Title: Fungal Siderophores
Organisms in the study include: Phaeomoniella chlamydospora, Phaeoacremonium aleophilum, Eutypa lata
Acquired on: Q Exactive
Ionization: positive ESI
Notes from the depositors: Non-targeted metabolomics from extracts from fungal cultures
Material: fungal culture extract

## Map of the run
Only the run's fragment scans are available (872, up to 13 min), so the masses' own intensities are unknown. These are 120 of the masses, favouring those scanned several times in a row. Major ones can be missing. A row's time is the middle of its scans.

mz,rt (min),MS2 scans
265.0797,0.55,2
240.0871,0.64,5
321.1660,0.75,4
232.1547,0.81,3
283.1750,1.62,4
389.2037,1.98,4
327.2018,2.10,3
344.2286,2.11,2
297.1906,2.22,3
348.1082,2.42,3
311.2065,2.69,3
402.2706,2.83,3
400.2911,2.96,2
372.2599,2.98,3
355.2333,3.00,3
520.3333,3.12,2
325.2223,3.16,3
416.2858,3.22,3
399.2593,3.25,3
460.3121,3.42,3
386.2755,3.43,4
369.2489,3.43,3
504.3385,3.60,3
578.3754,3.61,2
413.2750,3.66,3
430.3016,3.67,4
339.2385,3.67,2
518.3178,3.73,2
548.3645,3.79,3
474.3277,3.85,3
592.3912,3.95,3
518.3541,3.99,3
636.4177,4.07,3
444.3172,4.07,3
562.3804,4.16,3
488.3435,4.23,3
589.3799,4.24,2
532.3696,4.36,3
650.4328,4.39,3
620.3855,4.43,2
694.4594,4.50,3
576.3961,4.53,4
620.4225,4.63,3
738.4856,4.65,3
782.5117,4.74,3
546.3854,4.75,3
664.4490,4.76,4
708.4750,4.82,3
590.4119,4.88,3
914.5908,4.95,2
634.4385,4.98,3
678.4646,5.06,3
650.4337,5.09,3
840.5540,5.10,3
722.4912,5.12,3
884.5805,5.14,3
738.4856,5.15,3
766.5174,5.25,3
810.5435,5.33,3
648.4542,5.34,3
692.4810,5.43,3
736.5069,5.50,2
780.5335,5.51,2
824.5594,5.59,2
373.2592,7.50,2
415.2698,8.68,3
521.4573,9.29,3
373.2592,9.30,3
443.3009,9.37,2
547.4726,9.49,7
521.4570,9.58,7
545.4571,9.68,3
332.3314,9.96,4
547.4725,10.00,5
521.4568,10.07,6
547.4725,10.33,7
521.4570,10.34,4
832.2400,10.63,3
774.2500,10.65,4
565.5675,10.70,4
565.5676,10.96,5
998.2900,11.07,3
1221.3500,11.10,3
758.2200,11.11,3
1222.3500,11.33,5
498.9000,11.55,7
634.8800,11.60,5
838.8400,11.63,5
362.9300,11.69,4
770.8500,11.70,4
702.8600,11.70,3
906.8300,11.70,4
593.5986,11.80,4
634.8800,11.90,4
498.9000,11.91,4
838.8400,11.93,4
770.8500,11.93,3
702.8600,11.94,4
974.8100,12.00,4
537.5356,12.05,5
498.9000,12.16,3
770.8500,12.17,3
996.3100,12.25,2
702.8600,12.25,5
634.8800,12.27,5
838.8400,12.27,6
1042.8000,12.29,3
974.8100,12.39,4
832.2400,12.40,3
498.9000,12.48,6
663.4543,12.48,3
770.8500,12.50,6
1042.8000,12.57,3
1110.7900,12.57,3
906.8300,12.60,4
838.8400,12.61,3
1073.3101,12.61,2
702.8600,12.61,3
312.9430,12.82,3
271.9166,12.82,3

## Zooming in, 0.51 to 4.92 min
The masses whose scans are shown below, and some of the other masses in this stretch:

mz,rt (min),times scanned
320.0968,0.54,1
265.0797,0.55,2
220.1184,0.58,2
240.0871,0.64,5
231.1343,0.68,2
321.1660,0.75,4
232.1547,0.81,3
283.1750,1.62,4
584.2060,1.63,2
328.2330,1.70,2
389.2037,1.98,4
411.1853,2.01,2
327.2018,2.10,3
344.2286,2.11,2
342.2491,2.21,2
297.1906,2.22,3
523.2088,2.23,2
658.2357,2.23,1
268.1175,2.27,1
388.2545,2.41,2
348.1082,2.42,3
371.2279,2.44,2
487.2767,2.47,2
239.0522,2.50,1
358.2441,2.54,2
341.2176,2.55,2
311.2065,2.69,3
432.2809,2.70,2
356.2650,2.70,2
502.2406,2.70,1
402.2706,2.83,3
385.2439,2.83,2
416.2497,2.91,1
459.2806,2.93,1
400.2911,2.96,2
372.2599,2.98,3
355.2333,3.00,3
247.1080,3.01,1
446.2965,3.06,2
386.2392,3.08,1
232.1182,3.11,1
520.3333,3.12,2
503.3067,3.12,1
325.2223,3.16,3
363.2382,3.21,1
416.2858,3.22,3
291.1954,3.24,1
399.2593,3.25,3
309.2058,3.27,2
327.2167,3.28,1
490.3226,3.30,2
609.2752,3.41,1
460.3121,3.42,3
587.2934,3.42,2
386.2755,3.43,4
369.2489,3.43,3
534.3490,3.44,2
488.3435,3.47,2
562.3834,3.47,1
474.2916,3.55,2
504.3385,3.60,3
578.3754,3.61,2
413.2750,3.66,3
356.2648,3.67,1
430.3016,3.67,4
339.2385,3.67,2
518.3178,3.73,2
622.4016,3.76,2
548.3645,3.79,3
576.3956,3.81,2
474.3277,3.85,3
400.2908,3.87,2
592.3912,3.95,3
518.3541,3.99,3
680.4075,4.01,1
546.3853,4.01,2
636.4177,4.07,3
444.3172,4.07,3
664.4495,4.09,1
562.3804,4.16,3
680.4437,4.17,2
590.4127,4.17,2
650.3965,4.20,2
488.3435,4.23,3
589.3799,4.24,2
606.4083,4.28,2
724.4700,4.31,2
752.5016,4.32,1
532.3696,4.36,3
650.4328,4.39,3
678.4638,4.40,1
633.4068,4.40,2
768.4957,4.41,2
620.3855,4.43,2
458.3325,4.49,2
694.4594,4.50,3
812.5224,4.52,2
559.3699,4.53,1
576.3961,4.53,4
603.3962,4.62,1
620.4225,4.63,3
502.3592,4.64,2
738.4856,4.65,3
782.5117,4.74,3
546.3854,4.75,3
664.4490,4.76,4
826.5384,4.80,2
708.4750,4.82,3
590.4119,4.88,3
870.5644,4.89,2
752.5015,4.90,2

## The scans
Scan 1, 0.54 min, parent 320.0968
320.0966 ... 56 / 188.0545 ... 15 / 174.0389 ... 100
[M+Na]+ of C11H15N5O5; a weak lead is 2-O-Methylguanosine, COC1C(O)C(CO)OC1n1cnc2c(=O)[nH]c(N)nc21 or something close to it. Estimated probability 0.60.
Structure candidates for C11H15N5O5 [M+Na]+, most likely first:
  2-O-Methylguanosine, COC1C(O)C(CO)OC1n1cnc2c(=O)[nH]c(N)nc21, p=24%
  CC1(O)C(O)C(CO)OC1n1cnc2c(=O)[nH]c(N)nc21, p=11%
  3'-O-Methylguanosine, COC1C(CO)OC(n2cnc3c(=O)nc(N)[nH]c32)C1O, p=8%
  none of these, p=57%
Fragment ions:
  m/z 320.0966 precursor
  m/z 188.0545 C6H7N5NaO+
  m/z 174.0389 C5H5N5NaO+

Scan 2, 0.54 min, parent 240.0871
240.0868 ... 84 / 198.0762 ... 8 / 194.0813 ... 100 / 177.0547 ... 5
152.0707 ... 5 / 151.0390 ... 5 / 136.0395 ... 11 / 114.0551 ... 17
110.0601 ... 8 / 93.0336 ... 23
C11H14NO5+; most likely C11H13NO5 as [M+H]+. No structure assigned. Estimated probability 0.96.
Structure candidates for C11H13NO5 [M+H]+, most likely first:
  Cc1cc(O)c(C2CCC(C(=O)O)N2)c(=O)o1 (in silico), p=15%
  CC(=NC(C)C(=O)O)c1c(O)oc(C)cc1=O (in silico), p=3%
  none of these, p=82%
Fragment ions:
  m/z 240.0868 precursor
  m/z 198.0762 C9H12NO4+
  m/z 194.0813 C10H12NO3+
  m/z 177.0547 C10H9O3+
  m/z 152.0707 C8H10NO2+
  m/z 151.0390 C8H7O3+
  m/z 136.0395 C7H6NO2+
  m/z 114.0551 C5H8NO2+
  m/z 110.0601 C6H8NO+
  m/z 93.0336 C6H5O+

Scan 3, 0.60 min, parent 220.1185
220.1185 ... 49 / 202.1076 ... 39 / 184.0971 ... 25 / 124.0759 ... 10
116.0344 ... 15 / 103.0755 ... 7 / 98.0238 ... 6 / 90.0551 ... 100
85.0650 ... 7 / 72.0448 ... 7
Neutral formula C9H17NO5 ([M+H]+); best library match pantothenic acid, SMILES CC(C)(CO)C(O)C(=O)NCCC(=O)O.
Fragment ions:
  m/z 220.1185 precursor
  m/z 202.1076 C9H16NO4+
  m/z 184.0971 C9H14NO3+
  m/z 124.0759 C7H10NO+
  m/z 116.0344 C4H6NO3+ (*C(=O)NCCC(=O)O)
  m/z 103.0755 C5H11O2+ (*C(O)C(C)(C)CO)
  m/z 98.0238 C4H4NO2+
  m/z 90.0551 C3H8NO2+
  m/z 85.0650 C5H9O+
  m/z 72.0448 C3H6NO+

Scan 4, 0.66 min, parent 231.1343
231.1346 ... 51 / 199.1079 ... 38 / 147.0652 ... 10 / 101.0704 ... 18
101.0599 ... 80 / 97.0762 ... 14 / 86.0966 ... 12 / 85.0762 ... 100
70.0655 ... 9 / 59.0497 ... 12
Ion formula C10H19N2O4+; adduct and structure open. Estimated probability 0.98.
Fragment ions:
  m/z 231.1346 precursor
  m/z 199.1079 C9H15N2O3+
  m/z 147.0652 C6H11O4+
  m/z 101.0704 C4H9N2O+
  m/z 101.0599 C5H9O2+
  m/z 97.0762 C5H9N2+
  m/z 86.0966 C5H12N+
  m/z 85.0762 C4H9N2+
  m/z 70.0655 C4H8N+
  m/z 59.0497 C3H7O+

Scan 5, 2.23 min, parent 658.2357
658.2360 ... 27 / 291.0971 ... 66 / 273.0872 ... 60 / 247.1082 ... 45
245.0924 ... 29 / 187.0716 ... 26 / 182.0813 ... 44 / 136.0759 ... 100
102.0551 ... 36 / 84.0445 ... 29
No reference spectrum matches. Formula: undetermined. Low-mass fragments fit 136.0759 C8H10NO+, 102.0551 C4H8NO2+, 84.0445 C4H6NO+. Often a marker: 136.0759 (tyrosine immonium), 84.0445 (glutamate or glutamine fragment); isomers are possible.

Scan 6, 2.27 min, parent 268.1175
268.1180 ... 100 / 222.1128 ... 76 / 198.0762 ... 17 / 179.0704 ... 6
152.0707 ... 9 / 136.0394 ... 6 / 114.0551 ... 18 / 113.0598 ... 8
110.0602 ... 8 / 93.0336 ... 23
C13H18NO5+; most likely C13H17NO5 as [M+H]+. No structure assigned. Estimated probability 0.89.
Structure candidates for C13H17NO5 [M+H]+, most likely first:
  CCCc1cc(O)c(C2CCC(C(=O)O)N2)c(=O)o1 (in silico), p=11%
  none of these, p=89%
Fragment ions:
  m/z 268.1180 precursor
  m/z 222.1128 C12H16NO3+
  m/z 198.0762 C9H12NO4+
  m/z 179.0704 C10H11O3+
  m/z 152.0707 C8H10NO2+
  m/z 136.0394 C7H6NO2+
  m/z 114.0551 C5H8NO2+
  m/z 113.0598 C6H9O2+
  m/z 110.0602 C6H8NO+
  m/z 93.0336 C6H5O+

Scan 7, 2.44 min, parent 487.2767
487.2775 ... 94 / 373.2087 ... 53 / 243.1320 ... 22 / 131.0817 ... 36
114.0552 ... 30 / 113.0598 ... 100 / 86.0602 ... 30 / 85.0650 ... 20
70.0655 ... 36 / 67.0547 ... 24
C22H39N4O8+; most likely C22H38N4O8 as [M+H]+. No structure assigned. Estimated probability 0.85.
Fragment ions:
  m/z 487.2775 precursor
  m/z 373.2087 C16H29N4O6+
  m/z 131.0817 C5H11N2O2+
  m/z 114.0552 C5H8NO2+
  m/z 113.0598 C6H9O2+
  m/z 86.0602 C4H8NO+
  m/z 85.0650 C5H9O+
  m/z 70.0655 C4H8N+
  m/z 67.0547 C5H7+

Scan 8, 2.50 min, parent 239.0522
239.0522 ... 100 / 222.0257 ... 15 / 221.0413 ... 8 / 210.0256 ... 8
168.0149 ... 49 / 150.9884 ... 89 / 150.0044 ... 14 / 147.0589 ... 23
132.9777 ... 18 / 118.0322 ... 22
Best ion formula, uncertain: C7H15N2O3S2+. Estimated probability 0.81.
Fragment ions:
  m/z 239.0522 precursor
  m/z 222.0257 C7H12NO3S2+
  m/z 221.0413 C7H13N2O2S2+
  m/z 210.0256 C6H12NO3S2+
  m/z 168.0149 C4H10NO2S2+
  m/z 150.9884 C4H7O2S2+
  m/z 150.0044 C4H8NOS2+
  m/z 147.0589 C5H11N2OS+
  m/z 132.9777 C4H5OS2+
  m/z 118.0322 C4H8NOS+

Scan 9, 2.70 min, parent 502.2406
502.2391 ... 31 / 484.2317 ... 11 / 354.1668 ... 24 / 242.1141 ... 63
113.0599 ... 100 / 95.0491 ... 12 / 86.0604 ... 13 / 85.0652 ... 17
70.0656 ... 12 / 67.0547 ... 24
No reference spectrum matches. Formula candidates: C22H36N3O10+, score 0.21. Low-mass fragments fit 113.0599 C6H9O2+, 95.0491 C6H7O+, 86.0604 C4H8NO+, 85.0652 C5H9O+, 70.0656 C4H8N+, 67.0547 C5H7+.

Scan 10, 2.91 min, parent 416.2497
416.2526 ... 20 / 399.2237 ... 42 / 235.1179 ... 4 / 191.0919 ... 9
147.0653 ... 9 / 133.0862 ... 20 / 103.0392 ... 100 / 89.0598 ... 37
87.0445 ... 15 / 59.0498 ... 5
C17H38NO10+; most likely C17H34O10 as [M+NH4]+. No structure assigned. Estimated probability 0.92.
Structure candidates for C17H34O10 [M+NH4]+, most likely first:
  COC(=O)COCCOCCOCCOCCOCCOCCOCCO, p=37%
  O=C(O)CCOCCOCCOCCOCCOCCOCCOCCO, p=7%
  none of these, p=56%
Fragment ions:
  m/z 416.2526 precursor
  m/z 399.2237 C17H35O10+
  m/z 191.0919 C8H15O5+
  m/z 147.0653 C6H11O4+
  m/z 103.0392 C4H7O3+
  m/z 89.0598 C4H9O2+
  m/z 87.0445 C4H7O2+
  m/z 59.0498 C3H7O+

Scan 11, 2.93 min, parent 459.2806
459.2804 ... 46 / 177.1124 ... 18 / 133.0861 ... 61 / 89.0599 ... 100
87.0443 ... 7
[M+H]+ of C20H42O11. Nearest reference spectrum decaethylene glycol, OCCOCCOCCOCCOCCOCCOCCOCCOCCOCCO; the fit is partial, so an isomer is as likely. Compound class: Organooxygen compounds.
Fragment ions:
  m/z 459.2804 precursor
  m/z 89.0599 C4H9O2+
  m/z 87.0443 C4H7O2+

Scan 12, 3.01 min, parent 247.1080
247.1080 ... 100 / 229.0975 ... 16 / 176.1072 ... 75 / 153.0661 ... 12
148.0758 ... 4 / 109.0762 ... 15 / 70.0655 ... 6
C13H15N2O3+; most likely C13H14N2O3 as [M+H]+. No structure assigned. Estimated probability 0.96.
Fragment ions:
  m/z 247.1080 precursor
  m/z 229.0975 C13H13N2O2+
  m/z 176.1072 C11H14NO+
  m/z 153.0661 C7H9N2O2+
  m/z 148.0758 C9H10NO+
  m/z 109.0762 C6H9N2+
  m/z 70.0655 C4H8N+

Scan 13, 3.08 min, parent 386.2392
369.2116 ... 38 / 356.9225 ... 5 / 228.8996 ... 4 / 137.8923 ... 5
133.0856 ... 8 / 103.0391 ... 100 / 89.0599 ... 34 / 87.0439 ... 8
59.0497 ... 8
C16H36NO9+; most likely C16H32O9 as [M+NH4]+. No structure assigned. Estimated probability 0.99.
Fragment ions:
  m/z 369.2116 C16H33O9+
  m/z 103.0391 C4H7O3+
  m/z 89.0599 C4H9O2+
  m/z 87.0439 C4H7O2+
  m/z 59.0497 C3H7O+

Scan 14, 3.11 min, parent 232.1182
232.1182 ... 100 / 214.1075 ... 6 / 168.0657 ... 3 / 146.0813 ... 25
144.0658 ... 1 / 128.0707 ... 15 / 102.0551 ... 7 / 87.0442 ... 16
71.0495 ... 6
Ion formula C10H18NO5+; adduct and structure open. Estimated probability 1.00. Class: Carboxylic acids and derivatives.
Fragment ions:
  m/z 232.1182 precursor
  m/z 214.1075 C10H16NO4+
  m/z 168.0657 C8H10NO3+
  m/z 146.0813 C6H12NO3+
  m/z 144.0658 C6H10NO3+
  m/z 128.0707 C6H10NO2+
  m/z 102.0551 C4H8NO2+
  m/z 87.0442 C4H7O2+
  m/z 71.0495 C4H7O+

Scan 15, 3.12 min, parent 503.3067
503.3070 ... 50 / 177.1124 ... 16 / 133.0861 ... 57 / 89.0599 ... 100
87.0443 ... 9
[M+H]+, C22H46O12, OCCOCCOCCOCCOCCOCCOCCOCCOCCOCCOCCO, undecaethylene glycol [level 2].
Fragment ions:
  m/z 503.3070 precursor
  m/z 89.0599 C4H9O2+ (*CCOCCO)
  m/z 87.0443 C4H7O2+

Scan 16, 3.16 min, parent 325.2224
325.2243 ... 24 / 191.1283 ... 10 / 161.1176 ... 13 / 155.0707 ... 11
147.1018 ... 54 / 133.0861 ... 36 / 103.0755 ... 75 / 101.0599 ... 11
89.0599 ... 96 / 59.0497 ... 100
C15H33O7+; most likely C15H32O7 as [M+H]+. No structure assigned. Estimated probability 0.98.
Structure candidates for C15H32O7 [M+H]+, most likely first:
  OCCCOCCCOCCCOCCOCCOCCO (in silico), p=6%
  CCOCCOCCOCCOCCOCCOCCOC, p=5%
  COCCOCCCOCCOCCOCCOCCOC (in silico), p=3%
  none of these, p=86%
Fragment ions:
  m/z 325.2243 precursor
  m/z 191.1283 C9H19O4+
  m/z 161.1176 C8H17O3+
  m/z 155.0707 C8H11O3+
  m/z 147.1018 C7H15O3+
  m/z 103.0755 C5H11O2+
  m/z 101.0599 C5H9O2+
  m/z 89.0599 C4H9O2+
  m/z 59.0497 C3H7O+

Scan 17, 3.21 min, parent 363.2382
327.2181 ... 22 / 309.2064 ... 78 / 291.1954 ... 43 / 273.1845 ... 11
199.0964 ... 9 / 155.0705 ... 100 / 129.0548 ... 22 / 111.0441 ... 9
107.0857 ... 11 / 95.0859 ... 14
Best ion formula, uncertain: C18H35O7+. Estimated probability 0.77.
Fragment ions:
  m/z 309.2064 C18H29O4+
  m/z 291.1954 C18H27O3+
  m/z 273.1845 C18H25O2+
  m/z 199.0964 C10H15O4+
  m/z 155.0705 C8H11O3+
  m/z 129.0548 C6H9O3+
  m/z 111.0441 C6H7O2+
  m/z 107.0857 C8H11+
  m/z 95.0859 C7H11+

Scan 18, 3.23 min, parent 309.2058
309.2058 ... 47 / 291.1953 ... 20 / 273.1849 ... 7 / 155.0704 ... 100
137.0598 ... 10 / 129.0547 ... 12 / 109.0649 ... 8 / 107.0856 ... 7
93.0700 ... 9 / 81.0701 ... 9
Best ion formula, uncertain: C18H29O4+. Estimated probability 0.79.
Fragment ions:
  m/z 309.2058 precursor
  m/z 291.1953 C18H27O3+
  m/z 273.1849 C18H25O2+
  m/z 155.0704 C8H11O3+
  m/z 137.0598 C8H9O2+
  m/z 129.0547 C6H9O3+
  m/z 109.0649 C7H9O+
  m/z 107.0856 C8H11+
  m/z 93.0700 C7H9+
  m/z 81.0701 C6H9+

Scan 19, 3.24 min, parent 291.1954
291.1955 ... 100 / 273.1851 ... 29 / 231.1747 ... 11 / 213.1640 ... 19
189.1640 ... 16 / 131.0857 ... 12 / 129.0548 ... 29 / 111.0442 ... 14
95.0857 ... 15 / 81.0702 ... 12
Ion formula C18H27O3+; adduct and structure open. Estimated probability 1.00.
Fragment ions:
  m/z 291.1955 precursor
  m/z 273.1851 C18H25O2+
  m/z 231.1747 C16H23O+
  m/z 213.1640 C16H21+
  m/z 189.1640 C14H21+
  m/z 131.0857 C10H11+
  m/z 129.0548 C6H9O3+
  m/z 111.0442 C6H7O2+
  m/z 95.0857 C7H11+
  m/z 81.0702 C6H9+

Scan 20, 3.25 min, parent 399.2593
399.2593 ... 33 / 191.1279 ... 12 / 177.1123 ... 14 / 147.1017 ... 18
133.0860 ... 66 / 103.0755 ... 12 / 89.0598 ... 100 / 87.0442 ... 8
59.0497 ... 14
Ion formula C18H39O9+; adduct and structure open. Estimated probability 0.99. Class: Organooxygen compounds.
Fragment ions:
  m/z 399.2593 precursor
  m/z 191.1279 C9H19O4+
  m/z 147.1017 C7H15O3+
  m/z 103.0755 C5H11O2+
  m/z 89.0598 C4H9O2+
  m/z 87.0442 C4H7O2+
  m/z 59.0497 C3H7O+

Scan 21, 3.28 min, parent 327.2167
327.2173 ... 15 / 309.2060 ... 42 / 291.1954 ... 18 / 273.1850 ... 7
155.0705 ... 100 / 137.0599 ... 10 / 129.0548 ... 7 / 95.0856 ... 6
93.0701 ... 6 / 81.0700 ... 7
Ion formula C18H31O5+; adduct and structure open. Estimated probability 0.99.
Fragment ions:
  m/z 327.2173 precursor
  m/z 309.2060 C18H29O4+
  m/z 291.1954 C18H27O3+
  m/z 273.1850 C18H25O2+
  m/z 155.0705 C8H11O3+
  m/z 137.0599 C8H9O2+
  m/z 129.0548 C6H9O3+
  m/z 95.0856 C7H11+
  m/z 93.0701 C7H9+
  m/z 81.0700 C6H9+

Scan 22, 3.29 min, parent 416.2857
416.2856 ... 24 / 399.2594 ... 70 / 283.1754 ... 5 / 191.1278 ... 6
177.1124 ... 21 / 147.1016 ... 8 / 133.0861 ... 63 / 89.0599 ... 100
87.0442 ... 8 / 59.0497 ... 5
C18H42NO9+; most likely C18H38O9 as [M+NH4]+. No structure assigned. Estimated probability 0.98. Class: Organooxygen compounds.
Structure candidates for C18H38O9 [M+NH4]+, most likely first:
  CC(O)COC(C)COCCOCCOCCOCCOCCOCCO (in silico), p=13%
  COCCOCCOCCOCCOCCOCCOCCOCCCO, p=5%
  COCCOCCOCCOCCOCCOCCOCCOCCOC, p=5%
  CC(CO)OCC(C)OCCOCCOCCOCCOCCOCCO (in silico), p=3%
  none of these, p=74%
Fragment ions:
  m/z 416.2856 precursor
  m/z 399.2594 C18H39O9+
  m/z 283.1754 C12H27O7+
  m/z 191.1278 C9H19O4+
  m/z 147.1016 C7H15O3+
  m/z 89.0599 C4H9O2+
  m/z 87.0442 C4H7O2+
  m/z 59.0497 C3H7O+

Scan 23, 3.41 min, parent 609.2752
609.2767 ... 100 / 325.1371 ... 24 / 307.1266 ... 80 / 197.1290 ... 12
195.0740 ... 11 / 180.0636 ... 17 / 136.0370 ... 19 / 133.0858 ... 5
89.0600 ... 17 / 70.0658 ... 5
C26H42N4NaO11+; most likely C26H42N4O11 as [M+Na]+. No structure assigned. Estimated probability 0.76.
Structure candidates for C26H42N4O11 [M+Na]+, most likely first:
  CC(=O)NC(CCCN(O)C(=O)C=C(C)CCOC(=O)C(CCCN(O)C(=O)C=C(C)CCO)NC(C)=O)C(=O)O (in silico), p=22%
  none of these, p=78%
Fragment ions:
  m/z 609.2767 precursor
  m/z 325.1371 C13H22N2NaO6+
  m/z 307.1266 C13H20N2NaO5+
  m/z 197.1290 C10H17N2O2+
  m/z 195.0740 C7H12N2NaO3+
  m/z 180.0636 C7H11NNaO3+
  m/z 136.0370 C5H7NNaO2+
  m/z 89.0600 C4H9O2+
  m/z 70.0658 C4H8N+

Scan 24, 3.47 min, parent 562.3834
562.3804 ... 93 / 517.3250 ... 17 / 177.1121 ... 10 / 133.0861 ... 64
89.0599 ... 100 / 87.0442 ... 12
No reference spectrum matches. Formula: undetermined. Neutral losses: C2H7N to 517.3250. Low-mass fragments fit 89.0599 C4H9O2+, 87.0442 C4H7O2+. Often a marker: 89.0599 (polyethylene glycol unit); isomers are possible.

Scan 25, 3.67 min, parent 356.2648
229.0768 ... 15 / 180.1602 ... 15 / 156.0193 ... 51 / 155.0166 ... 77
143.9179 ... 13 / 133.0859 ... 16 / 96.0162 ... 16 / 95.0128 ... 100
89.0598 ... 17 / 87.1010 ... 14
Ion formula C16H38NO7+; adduct and structure open. Another ion of the same compound would help confirm this.

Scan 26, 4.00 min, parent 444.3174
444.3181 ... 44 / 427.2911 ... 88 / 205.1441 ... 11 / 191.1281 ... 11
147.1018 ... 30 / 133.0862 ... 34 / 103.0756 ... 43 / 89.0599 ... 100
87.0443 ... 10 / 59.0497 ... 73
C20H46NO9+; most likely C20H42O9 as [M+NH4]+. No structure assigned. Estimated probability 0.91. Class: Organooxygen compounds.
Fragment ions:
  m/z 444.3181 precursor
  m/z 427.2911 C20H43O9+
  m/z 205.1441 C10H21O4+
  m/z 191.1281 C9H19O4+
  m/z 147.1018 C7H15O3+
  m/z 103.0756 C5H11O2+
  m/z 89.0599 C4H9O2+
  m/z 87.0443 C4H7O2+
  m/z 59.0497 C3H7O+

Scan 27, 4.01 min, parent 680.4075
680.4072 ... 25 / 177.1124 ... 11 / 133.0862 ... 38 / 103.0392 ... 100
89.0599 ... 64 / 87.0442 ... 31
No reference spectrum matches. Formula candidates: C29H62NO16+, score 0.54. Top candidate: [M+NH4]+ of C29H58O16. Under C29H62NO16+: fragment formulas: 103.0392 C4H7O3+, 89.0599 C4H9O2+, 87.0442 C4H7O2+.

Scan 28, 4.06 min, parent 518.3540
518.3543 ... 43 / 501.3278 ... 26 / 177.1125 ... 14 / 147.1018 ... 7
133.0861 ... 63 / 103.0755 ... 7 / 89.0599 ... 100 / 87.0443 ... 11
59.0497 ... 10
C23H52NO11+; most likely C23H48O11 as [M+NH4]+. No structure assigned. Estimated probability 0.96.
Fragment ions:
  m/z 518.3543 precursor
  m/z 501.3278 C23H49O11+
  m/z 147.1018 C7H15O3+
  m/z 103.0755 C5H11O2+
  m/z 89.0599 C4H9O2+
  m/z 87.0443 C4H7O2+
  m/z 59.0497 C3H7O+

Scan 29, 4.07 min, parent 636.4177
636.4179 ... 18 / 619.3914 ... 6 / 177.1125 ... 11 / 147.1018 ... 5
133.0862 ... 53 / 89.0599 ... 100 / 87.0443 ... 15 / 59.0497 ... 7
C28H62NO14+; most likely C28H58O14 as [M+NH4]+. No structure assigned. Estimated probability 0.93. Class: Organooxygen compounds.
Structure candidates for C28H58O14 [M+NH4]+, most likely first:
  CCOCCOCCOCCOCCOCCOCCOCCOCCOCCOCCOCCOCCOCCO, p=19%
  OCCOCCOCCOCCOCCOCCOCCCCOCCOCCOCCOCCOCCOCCO (in silico), p=13%
  none of these, p=68%
Fragment ions:
  m/z 636.4179 precursor
  m/z 619.3914 C28H59O14+
  m/z 147.1018 C7H15O3+
  m/z 89.0599 C4H9O2+
  m/z 87.0443 C4H7O2+
  m/z 59.0497 C3H7O+

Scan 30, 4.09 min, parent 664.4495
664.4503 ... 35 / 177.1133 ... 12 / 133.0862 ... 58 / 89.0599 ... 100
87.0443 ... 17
C30H66NO14+; most likely C30H62O14 as [M+NH4]+. No structure assigned. Estimated probability 0.96.
Fragment ions:
  m/z 664.4503 precursor
  m/z 89.0599 C4H9O2+
  m/z 87.0443 C4H7O2+

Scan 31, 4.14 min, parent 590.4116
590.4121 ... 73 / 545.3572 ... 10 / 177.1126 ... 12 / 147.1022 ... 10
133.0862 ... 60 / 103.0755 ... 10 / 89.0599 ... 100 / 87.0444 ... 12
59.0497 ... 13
C27H60NO12+; most likely C27H56O12 as [M+NH4]+. No structure assigned. Estimated probability 0.93. Class: Organooxygen compounds.
Fragment ions:
  m/z 590.4121 precursor
  m/z 147.1022 C7H15O3+
  m/z 103.0755 C5H11O2+
  m/z 89.0599 C4H9O2+
  m/z 87.0444 C4H7O2+
  m/z 59.0497 C3H7O+

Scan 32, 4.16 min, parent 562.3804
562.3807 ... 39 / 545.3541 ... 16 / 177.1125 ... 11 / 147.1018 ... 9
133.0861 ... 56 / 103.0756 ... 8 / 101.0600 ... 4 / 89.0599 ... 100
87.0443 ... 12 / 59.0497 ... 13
C25H56NO12+; most likely C25H52O12 as [M+NH4]+. No structure assigned. Estimated probability 0.98. Class: Organooxygen compounds.
Structure candidates for C25H52O12 [M+NH4]+, most likely first:
  CC(C)OCCOCCOCCOCCOCCOCCOCCOCCOCCOCCOCCO, p=6%
  CCOCCOCCOCCOCCOCCOCCOCCOCCOCCOCCOCCOC, p=5%
  CC(COCCOCCOCCOCCOCCO)OCC(C)OCC(C)OCCOCCOCCO (in silico), p=4%
  none of these, p=85%
Fragment ions:
  m/z 562.3807 precursor
  m/z 545.3541 C25H53O12+
  m/z 147.1018 C7H15O3+
  m/z 103.0756 C5H11O2+
  m/z 101.0600 C5H9O2+
  m/z 89.0599 C4H9O2+
  m/z 87.0443 C4H7O2+
  m/z 59.0497 C3H7O+

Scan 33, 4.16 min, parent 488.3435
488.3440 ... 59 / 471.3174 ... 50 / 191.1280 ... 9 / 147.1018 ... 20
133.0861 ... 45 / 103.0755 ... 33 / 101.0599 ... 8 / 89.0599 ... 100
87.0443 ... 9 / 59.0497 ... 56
C22H50NO10+; most likely C22H46O10 as [M+NH4]+. No structure assigned. Estimated probability 0.97. Class: Organooxygen compounds.
Structure candidates for C22H46O10 [M+NH4]+, most likely first:
  CCCOCCOCCOCCOCCOCCOCCOCCOCCOCCOC, p=28%
  COCCOCCOCCOCCOCCOCCOCCOCCOCCOC(C)C, p=11%
  none of these, p=61%
Fragment ions:
  m/z 488.3440 precursor
  m/z 471.3174 C22H47O10+
  m/z 191.1280 C9H19O4+
  m/z 147.1018 C7H15O3+
  m/z 103.0755 C5H11O2+
  m/z 101.0599 C5H9O2+
  m/z 89.0599 C4H9O2+
  m/z 87.0443 C4H7O2+
  m/z 59.0497 C3H7O+

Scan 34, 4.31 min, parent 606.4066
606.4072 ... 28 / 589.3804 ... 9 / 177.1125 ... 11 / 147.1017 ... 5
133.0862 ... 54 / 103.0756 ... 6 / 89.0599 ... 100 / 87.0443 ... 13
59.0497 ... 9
C27H60NO13+; most likely C27H56O13 as [M+NH4]+. No structure assigned. Estimated probability 0.99. Class: Organooxygen compounds.
Fragment ions:
  m/z 606.4072 precursor
  m/z 589.3804 C27H57O13+
  m/z 147.1017 C7H15O3+
  m/z 103.0756 C5H11O2+
  m/z 89.0599 C4H9O2+
  m/z 87.0443 C4H7O2+
  m/z 59.0497 C3H7O+

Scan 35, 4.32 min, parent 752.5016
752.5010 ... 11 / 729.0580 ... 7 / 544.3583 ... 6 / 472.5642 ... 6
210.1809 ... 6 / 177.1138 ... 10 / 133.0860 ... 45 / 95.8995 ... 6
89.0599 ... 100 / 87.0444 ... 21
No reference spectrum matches. Formula: undetermined. Low-mass fragments fit 89.0599 C4H9O2+, 87.0444 C4H7O2+. Often a marker: 89.0599 (polyethylene glycol unit); isomers are possible.

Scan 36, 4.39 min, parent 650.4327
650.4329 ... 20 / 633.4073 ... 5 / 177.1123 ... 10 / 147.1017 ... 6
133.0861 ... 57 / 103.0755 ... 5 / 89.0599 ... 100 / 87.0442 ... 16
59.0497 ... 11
C29H64NO14+; most likely C29H60O14 as [M+NH4]+. No structure assigned. Estimated probability 0.92. Class: Organooxygen compounds.
Fragment ions:
  m/z 650.4329 precursor
  m/z 633.4073 C29H61O14+
  m/z 147.1017 C7H15O3+
  m/z 103.0755 C5H11O2+
  m/z 89.0599 C4H9O2+
  m/z 87.0442 C4H7O2+
  m/z 59.0497 C3H7O+

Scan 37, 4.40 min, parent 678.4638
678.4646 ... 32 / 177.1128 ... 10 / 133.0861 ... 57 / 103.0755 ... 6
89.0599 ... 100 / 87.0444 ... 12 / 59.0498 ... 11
C31H68NO14+; most likely C31H64O14 as [M+NH4]+. No structure assigned. Estimated probability 0.94. Class: Organooxygen compounds.
Fragment ions:
  m/z 678.4646 precursor
  m/z 103.0755 C5H11O2+
  m/z 89.0599 C4H9O2+
  m/z 87.0444 C4H7O2+
  m/z 59.0498 C3H7O+

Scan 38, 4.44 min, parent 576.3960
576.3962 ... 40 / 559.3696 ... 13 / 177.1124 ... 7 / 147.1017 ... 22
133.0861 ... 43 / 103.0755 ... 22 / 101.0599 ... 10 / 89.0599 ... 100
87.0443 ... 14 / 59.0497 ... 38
C26H58NO12+; most likely C26H54O12 as [M+NH4]+. No structure assigned. Estimated probability 0.97. Class: Organooxygen compounds.
Structure candidates for C26H54O12 [M+NH4]+, most likely first:
  COCCOCCOCCOCCOCCOCCOCCOCCOCCOCCOCCOC(C)C, p=21%
  CCCOCCOCCOCCOCCOCCOCCOCCOCCOCCOCCOCCOC, p=9%
  CCCOCCOCCOCCOCC(COCCOCCOCCOC)OCCOCCOCCOC, p=4%
  none of these, p=66%
Fragment ions:
  m/z 576.3962 precursor
  m/z 559.3696 C26H55O12+
  m/z 147.1017 C7H15O3+
  m/z 103.0755 C5H11O2+
  m/z 101.0599 C5H9O2+
  m/z 89.0599 C4H9O2+
  m/z 87.0443 C4H7O2+
  m/z 59.0497 C3H7O+

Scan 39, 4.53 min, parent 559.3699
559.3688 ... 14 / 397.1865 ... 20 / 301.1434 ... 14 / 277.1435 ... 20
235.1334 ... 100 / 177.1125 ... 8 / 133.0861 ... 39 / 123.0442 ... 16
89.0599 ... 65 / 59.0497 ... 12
Appears at about the same time as scan 38, and the two masses fit one molecule, C26H54O12, as [M+NH4]+ there and [M+H]+ here. So this ion is probably C26H55O12+.
Fragment ions:
  m/z 559.3688 precursor
  m/z 301.1434 C18H21O4+
  m/z 277.1435 C16H21O4+
  m/z 235.1334 C14H19O3+
  m/z 123.0442 C7H7O2+
  m/z 89.0599 C4H9O2+
  m/z 59.0497 C3H7O+

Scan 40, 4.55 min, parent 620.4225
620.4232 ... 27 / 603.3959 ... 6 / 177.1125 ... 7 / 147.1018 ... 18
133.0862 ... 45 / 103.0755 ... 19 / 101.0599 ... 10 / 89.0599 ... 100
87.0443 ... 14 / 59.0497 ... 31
C28H62NO13+; most likely C28H58O13 as [M+NH4]+. No structure assigned. Estimated probability 0.97. Class: Organooxygen compounds.
Fragment ions:
  m/z 620.4232 precursor
  m/z 603.3959 C28H59O13+
  m/z 147.1018 C7H15O3+
  m/z 103.0755 C5H11O2+
  m/z 101.0599 C5H9O2+
  m/z 89.0599 C4H9O2+
  m/z 87.0443 C4H7O2+
  m/z 59.0497 C3H7O+

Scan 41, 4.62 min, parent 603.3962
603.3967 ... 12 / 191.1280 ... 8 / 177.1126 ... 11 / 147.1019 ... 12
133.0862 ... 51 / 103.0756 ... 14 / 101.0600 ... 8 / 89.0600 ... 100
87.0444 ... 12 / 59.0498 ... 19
Elutes with scan 40, and the two masses fit one molecule, C28H58O13, as [M+NH4]+ there and [M+H]+ here. [M+H]+ of C28H58O13; a weak lead is OCCOCCOCCOCCOCCOCCCCOCCCCOCCOCCOCCOCCOCCO or something close to it. Estimated probability 0.51. Class: Organooxygen compounds.
Fragment ions:
  m/z 603.3967 precursor
  m/z 191.1280 C9H19O4+
  m/z 147.1019 C7H15O3+
  m/z 103.0756 C5H11O2+
  m/z 101.0600 C5H9O2+
  m/z 89.0600 C4H9O2+
  m/z 87.0444 C4H7O2+
  m/z 59.0498 C3H7O+

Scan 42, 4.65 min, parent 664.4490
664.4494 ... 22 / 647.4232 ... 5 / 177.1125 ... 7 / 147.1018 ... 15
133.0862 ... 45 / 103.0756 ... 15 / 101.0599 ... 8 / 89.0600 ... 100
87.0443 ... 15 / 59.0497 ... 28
C30H66NO14+; most likely C30H62O14 as [M+NH4]+. No structure assigned. Estimated probability 0.97. Class: Organooxygen compounds.
Fragment ions:
  m/z 664.4494 precursor
  m/z 647.4232 C30H63O14+
  m/z 147.1018 C7H15O3+
  m/z 103.0756 C5H11O2+
  m/z 101.0599 C5H9O2+
  m/z 89.0600 C4H9O2+
  m/z 87.0443 C4H7O2+
  m/z 59.0497 C3H7O+

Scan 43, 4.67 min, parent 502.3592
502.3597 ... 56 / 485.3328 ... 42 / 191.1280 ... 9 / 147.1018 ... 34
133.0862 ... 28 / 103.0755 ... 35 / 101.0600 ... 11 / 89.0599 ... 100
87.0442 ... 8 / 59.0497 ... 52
C23H52NO10+; most likely C23H48O10 as [M+NH4]+. No structure assigned. Estimated probability 0.97.
Structure candidates for C23H48O10 [M+NH4]+, most likely first:
  CCCCOCCOCCOCCOCCOCCOCCOCCOCCOCCOC, p=20%
  none of these, p=80%
Fragment ions:
  m/z 502.3597 precursor
  m/z 485.3328 C23H49O10+
  m/z 191.1280 C9H19O4+
  m/z 147.1018 C7H15O3+
  m/z 103.0755 C5H11O2+
  m/z 101.0600 C5H9O2+
  m/z 89.0599 C4H9O2+
  m/z 87.0442 C4H7O2+
  m/z 59.0497 C3H7O+

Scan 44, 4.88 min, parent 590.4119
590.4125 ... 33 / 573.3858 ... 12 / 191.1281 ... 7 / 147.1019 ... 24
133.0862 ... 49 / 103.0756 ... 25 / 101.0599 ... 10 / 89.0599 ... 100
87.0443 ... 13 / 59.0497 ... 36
C27H60NO12+; most likely C27H56O12 as [M+NH4]+. No structure assigned. Estimated probability 0.95. Class: Organooxygen compounds.
Fragment ions:
  m/z 590.4125 precursor
  m/z 573.3858 C27H57O12+
  m/z 191.1281 C9H19O4+
  m/z 147.1019 C7H15O3+
  m/z 103.0756 C5H11O2+
  m/z 101.0599 C5H9O2+
  m/z 89.0599 C4H9O2+
  m/z 87.0443 C4H7O2+
  m/z 59.0497 C3H7O+

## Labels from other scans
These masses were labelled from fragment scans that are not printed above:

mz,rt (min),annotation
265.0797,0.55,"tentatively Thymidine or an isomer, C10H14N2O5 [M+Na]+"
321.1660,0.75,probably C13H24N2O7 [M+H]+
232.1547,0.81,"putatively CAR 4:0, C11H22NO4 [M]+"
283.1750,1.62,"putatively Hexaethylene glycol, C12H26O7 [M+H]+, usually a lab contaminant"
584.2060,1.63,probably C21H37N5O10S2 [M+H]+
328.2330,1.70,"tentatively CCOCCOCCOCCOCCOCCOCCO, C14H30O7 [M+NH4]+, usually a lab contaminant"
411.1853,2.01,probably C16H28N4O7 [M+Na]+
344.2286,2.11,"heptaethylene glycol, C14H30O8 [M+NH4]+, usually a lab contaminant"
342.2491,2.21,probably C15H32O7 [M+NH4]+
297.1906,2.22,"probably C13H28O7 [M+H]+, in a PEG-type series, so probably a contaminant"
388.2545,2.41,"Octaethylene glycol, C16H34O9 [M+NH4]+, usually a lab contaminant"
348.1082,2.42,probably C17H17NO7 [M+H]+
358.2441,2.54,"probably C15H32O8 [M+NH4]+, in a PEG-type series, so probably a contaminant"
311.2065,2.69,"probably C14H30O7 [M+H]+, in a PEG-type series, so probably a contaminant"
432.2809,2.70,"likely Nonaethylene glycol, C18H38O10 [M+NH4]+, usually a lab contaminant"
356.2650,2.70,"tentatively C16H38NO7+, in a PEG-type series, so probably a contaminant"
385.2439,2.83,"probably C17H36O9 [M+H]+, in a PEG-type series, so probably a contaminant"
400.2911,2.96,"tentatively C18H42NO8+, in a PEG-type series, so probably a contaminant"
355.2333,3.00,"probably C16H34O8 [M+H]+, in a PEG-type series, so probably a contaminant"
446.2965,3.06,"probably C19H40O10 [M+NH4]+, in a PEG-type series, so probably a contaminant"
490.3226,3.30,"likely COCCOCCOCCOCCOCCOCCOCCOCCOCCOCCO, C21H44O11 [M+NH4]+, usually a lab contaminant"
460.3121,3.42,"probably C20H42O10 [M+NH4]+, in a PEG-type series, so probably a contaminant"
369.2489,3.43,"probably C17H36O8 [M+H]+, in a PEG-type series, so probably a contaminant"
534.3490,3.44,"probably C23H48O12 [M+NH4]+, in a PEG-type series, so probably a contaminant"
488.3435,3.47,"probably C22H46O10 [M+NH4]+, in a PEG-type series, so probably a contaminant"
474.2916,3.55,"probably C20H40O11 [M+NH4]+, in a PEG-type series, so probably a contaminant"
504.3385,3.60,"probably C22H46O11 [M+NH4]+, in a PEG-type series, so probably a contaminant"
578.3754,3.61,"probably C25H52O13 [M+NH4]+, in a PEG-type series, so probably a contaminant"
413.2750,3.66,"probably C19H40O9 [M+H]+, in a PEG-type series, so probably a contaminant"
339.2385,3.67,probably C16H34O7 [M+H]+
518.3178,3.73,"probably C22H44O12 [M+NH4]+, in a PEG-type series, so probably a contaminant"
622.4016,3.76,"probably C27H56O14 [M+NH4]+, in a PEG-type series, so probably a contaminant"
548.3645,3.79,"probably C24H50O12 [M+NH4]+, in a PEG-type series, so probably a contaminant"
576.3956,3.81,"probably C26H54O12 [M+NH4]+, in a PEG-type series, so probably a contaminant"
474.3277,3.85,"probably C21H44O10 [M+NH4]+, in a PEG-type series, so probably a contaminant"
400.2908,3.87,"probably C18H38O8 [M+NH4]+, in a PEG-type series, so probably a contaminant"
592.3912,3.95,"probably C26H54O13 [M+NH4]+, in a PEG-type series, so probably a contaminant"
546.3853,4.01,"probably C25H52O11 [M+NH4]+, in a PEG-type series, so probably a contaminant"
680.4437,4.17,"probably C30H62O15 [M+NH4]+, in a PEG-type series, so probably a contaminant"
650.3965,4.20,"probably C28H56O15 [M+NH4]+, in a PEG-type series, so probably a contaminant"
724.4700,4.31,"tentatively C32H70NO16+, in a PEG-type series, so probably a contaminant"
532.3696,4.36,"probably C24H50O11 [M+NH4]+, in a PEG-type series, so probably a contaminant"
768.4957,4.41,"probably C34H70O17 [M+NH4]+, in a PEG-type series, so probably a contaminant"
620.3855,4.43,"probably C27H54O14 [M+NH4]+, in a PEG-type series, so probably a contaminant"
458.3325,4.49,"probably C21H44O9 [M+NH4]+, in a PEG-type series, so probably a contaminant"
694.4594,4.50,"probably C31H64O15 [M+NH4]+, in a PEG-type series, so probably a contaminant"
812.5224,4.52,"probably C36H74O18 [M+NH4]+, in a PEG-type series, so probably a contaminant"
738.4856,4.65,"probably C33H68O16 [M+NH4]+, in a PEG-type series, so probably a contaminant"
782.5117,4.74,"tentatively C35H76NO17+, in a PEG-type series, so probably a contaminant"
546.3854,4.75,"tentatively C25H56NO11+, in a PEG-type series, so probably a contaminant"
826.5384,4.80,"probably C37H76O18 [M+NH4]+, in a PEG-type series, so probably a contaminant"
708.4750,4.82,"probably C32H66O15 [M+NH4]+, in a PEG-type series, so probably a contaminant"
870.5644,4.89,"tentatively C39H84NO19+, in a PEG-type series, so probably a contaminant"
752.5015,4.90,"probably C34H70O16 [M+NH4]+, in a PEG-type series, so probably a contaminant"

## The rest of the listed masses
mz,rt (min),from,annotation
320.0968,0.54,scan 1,"tentatively 2-O-Methylguanosine or an isomer, C11H15N5O5 [M+Na]+"
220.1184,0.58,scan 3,"putatively pantothenic acid, C9H17NO5 [M+H]+"
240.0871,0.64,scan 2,probably C11H13NO5 [M+H]+
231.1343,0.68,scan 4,C10H19N2O4+
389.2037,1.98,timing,probably [M+H]+ of the molecule that gives 411.1853 (C16H28N4O7)
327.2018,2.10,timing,"probably [M+H]+ of the molecule that gives 344.2286 (heptaethylene glycol), usually a lab contaminant"
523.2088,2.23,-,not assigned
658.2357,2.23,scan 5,not assigned
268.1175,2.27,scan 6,probably C13H17NO5 [M+H]+
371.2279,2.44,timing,"probably [M+H]+ of the molecule that gives 388.2545 (Octaethylene glycol), usually a lab contaminant"
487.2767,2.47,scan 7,probably C22H38N4O8 [M+H]+
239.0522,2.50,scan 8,tentatively C7H15N2O3S2+
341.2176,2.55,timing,"probably [M+H]+ of the molecule that gives 358.2441 (C15H32O8), in a PEG-type series, so probably a contaminant"
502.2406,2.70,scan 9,not assigned
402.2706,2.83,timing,"probably [M+NH4]+ of the molecule that gives 385.2439 (C17H36O9), in a PEG-type series, so probably a contaminant"
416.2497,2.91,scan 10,probably C17H34O10 [M+NH4]+
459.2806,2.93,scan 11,"tentatively decaethylene glycol or an isomer, C20H42O11 [M+H]+, usually a lab contaminant"
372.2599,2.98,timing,"probably [M+NH4]+ of the molecule that gives 355.2333 (C16H34O8), in a PEG-type series, so probably a contaminant"
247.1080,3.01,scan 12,probably C13H14N2O3 [M+H]+
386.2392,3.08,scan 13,"probably C16H32O9 [M+NH4]+, in a PEG-type series, so probably a contaminant"
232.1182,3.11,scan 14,C10H18NO5+
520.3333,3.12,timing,"probably [M+NH4]+ of the molecule that gives 503.3067 (putatively undecaethylene glycol), usually a lab contaminant"
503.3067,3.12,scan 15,"putatively undecaethylene glycol, C22H46O12 [M+H]+, usually a lab contaminant"
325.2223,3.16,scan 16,"probably C15H32O7 [M+H]+, in a PEG-type series, so probably a contaminant"
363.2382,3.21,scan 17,tentatively C18H35O7+
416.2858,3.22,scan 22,"probably C18H38O9 [M+NH4]+, in a PEG-type series, so probably a contaminant"
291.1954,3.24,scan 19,C18H27O3+
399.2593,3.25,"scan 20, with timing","probably [M+H]+ of the molecule that gives 416.2858 (C18H38O9), in a PEG-type series, so probably a contaminant"
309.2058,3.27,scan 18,tentatively C18H29O4+
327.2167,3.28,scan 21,C18H31O5+
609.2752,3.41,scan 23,probably C26H42N4O11 [M+Na]+
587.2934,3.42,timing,probably [M+H]+ of the molecule that gives 609.2752 (C26H42N4O11)
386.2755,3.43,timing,"probably [M+NH4]+ of the molecule that gives 369.2489 (C17H36O8), in a PEG-type series, so probably a contaminant"
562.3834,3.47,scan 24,not assigned
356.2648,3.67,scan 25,"probably C16H38NO7+, in a PEG-type series, so probably a contaminant"
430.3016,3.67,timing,"probably [M+NH4]+ of the molecule that gives 413.2750 (C19H40O9), in a PEG-type series, so probably a contaminant"
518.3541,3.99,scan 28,"probably C23H48O11 [M+NH4]+, in a PEG-type series, so probably a contaminant"
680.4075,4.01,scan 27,not assigned
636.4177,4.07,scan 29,"probably C28H58O14 [M+NH4]+, in a PEG-type series, so probably a contaminant"
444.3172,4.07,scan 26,"probably C20H42O9 [M+NH4]+, in a PEG-type series, so probably a contaminant"
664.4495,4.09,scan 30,"probably C30H62O14 [M+NH4]+, in a PEG-type series, so probably a contaminant"
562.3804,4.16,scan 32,"probably C25H52O12 [M+NH4]+, in a PEG-type series, so probably a contaminant"
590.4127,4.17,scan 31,"probably C27H56O12 [M+NH4]+, in a PEG-type series, so probably a contaminant"
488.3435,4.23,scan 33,"probably C22H46O10 [M+NH4]+, in a PEG-type series, so probably a contaminant"
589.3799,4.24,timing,"probably [M+H]+ of the molecule that gives 606.4083 (C27H56O13), in a PEG-type series, so probably a contaminant"
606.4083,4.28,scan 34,"probably C27H56O13 [M+NH4]+, in a PEG-type series, so probably a contaminant"
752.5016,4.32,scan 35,not assigned
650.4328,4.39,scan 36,"probably C29H60O14 [M+NH4]+, in a PEG-type series, so probably a contaminant"
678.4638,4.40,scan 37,"probably C31H64O14 [M+NH4]+, in a PEG-type series, so probably a contaminant"
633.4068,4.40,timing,"probably [M+H]+ of the molecule that gives 650.4328 (C29H60O14), in a PEG-type series, so probably a contaminant"
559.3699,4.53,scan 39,probably C26H54O12 [M+H]+
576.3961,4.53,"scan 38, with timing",probably [M+NH4]+ of the molecule that gives 559.3699 (C26H54O12)
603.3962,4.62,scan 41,"tentatively OCCOCCOCCOCCOCCOCCCCOCCCCOCCOCCOCCOCCOCCO or an isomer, C28H58O13 [M+H]+, usually a lab contaminant"
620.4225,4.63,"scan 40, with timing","probably [M+NH4]+ of the molecule that gives 603.3962 (tentatively OCCOCCOCCOCCOCCOCCCCOCCCCOCCOCCOCCOCCOCCO or an isomer), usually a lab contaminant"
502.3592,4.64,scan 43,"probably C23H48O10 [M+NH4]+, in a PEG-type series, so probably a contaminant"
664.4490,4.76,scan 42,"probably C30H62O14 [M+NH4]+, in a PEG-type series, so probably a contaminant"
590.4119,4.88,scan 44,"probably C27H56O12 [M+NH4]+, in a PEG-type series, so probably a contaminant"

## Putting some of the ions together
- At 2.01 min, 2 masses probably come from one molecule, C16H28N4O7: 411.1853 [M+Na]+ and 389.2037 [M+H]+.
- At 2.11 min, 2 masses probably come from one molecule, heptaethylene glycol (C14H30O8), usually a lab contaminant: 344.2286 [M+NH4]+ and 327.2018 [M+H]+.
- At 2.41 min, 2 masses probably come from one molecule, Octaethylene glycol (C16H34O9), usually a lab contaminant: 388.2545 [M+NH4]+ and 371.2279 [M+H]+.
- At 2.54 min, 2 masses probably come from one molecule, C15H32O8, in a PEG-type series, so probably a contaminant: 358.2441 [M+NH4]+ and 341.2176 [M+H]+.
- At 2.83 min, 2 masses probably come from one molecule, C17H36O9, in a PEG-type series, so probably a contaminant: 385.2439 [M+H]+ and 402.2706 [M+NH4]+.
- At 3.00 min, 2 masses probably come from one molecule, C16H34O8, in a PEG-type series, so probably a contaminant: 355.2333 [M+H]+ and 372.2599 [M+NH4]+.
- At 3.12 min, 2 masses probably come from one molecule, putatively undecaethylene glycol (C22H46O12), usually a lab contaminant: 503.3067 [M+H]+ and 520.3333 [M+NH4]+.
- At 3.22 min, 2 masses probably come from one molecule, C18H38O9, in a PEG-type series, so probably a contaminant: 416.2858 [M+NH4]+ and 399.2593 [M+H]+.
- At 3.41 min, 2 masses probably come from one molecule, C26H42N4O11: 609.2752 [M+Na]+ and 587.2934 [M+H]+.
- At 3.43 min, 2 masses probably come from one molecule, C17H36O8, in a PEG-type series, so probably a contaminant: 369.2489 [M+H]+ and 386.2755 [M+NH4]+.
- At 3.66 min, 2 masses probably come from one molecule, C19H40O9, in a PEG-type series, so probably a contaminant: 413.2750 [M+H]+ and 430.3016 [M+NH4]+.
- At 4.28 min, 2 masses probably come from one molecule, C27H56O13, in a PEG-type series, so probably a contaminant: 606.4083 [M+NH4]+ and 589.3799 [M+H]+.
- At 4.39 min, 2 masses probably come from one molecule, C29H60O14, in a PEG-type series, so probably a contaminant: 650.4328 [M+NH4]+ and 633.4068 [M+H]+.
- At 4.53 min, 2 masses probably come from one molecule, C26H54O12: 559.3699 [M+H]+ and 576.3961 [M+NH4]+.
- At 4.62 min, 2 masses probably come from one molecule, tentatively OCCOCCOCCOCCOCCOCCCCOCCCCOCCOCCOCCOCCOCCO or an isomer (C28H58O13), usually a lab contaminant: 603.3962 [M+H]+ and 620.4225 [M+NH4]+.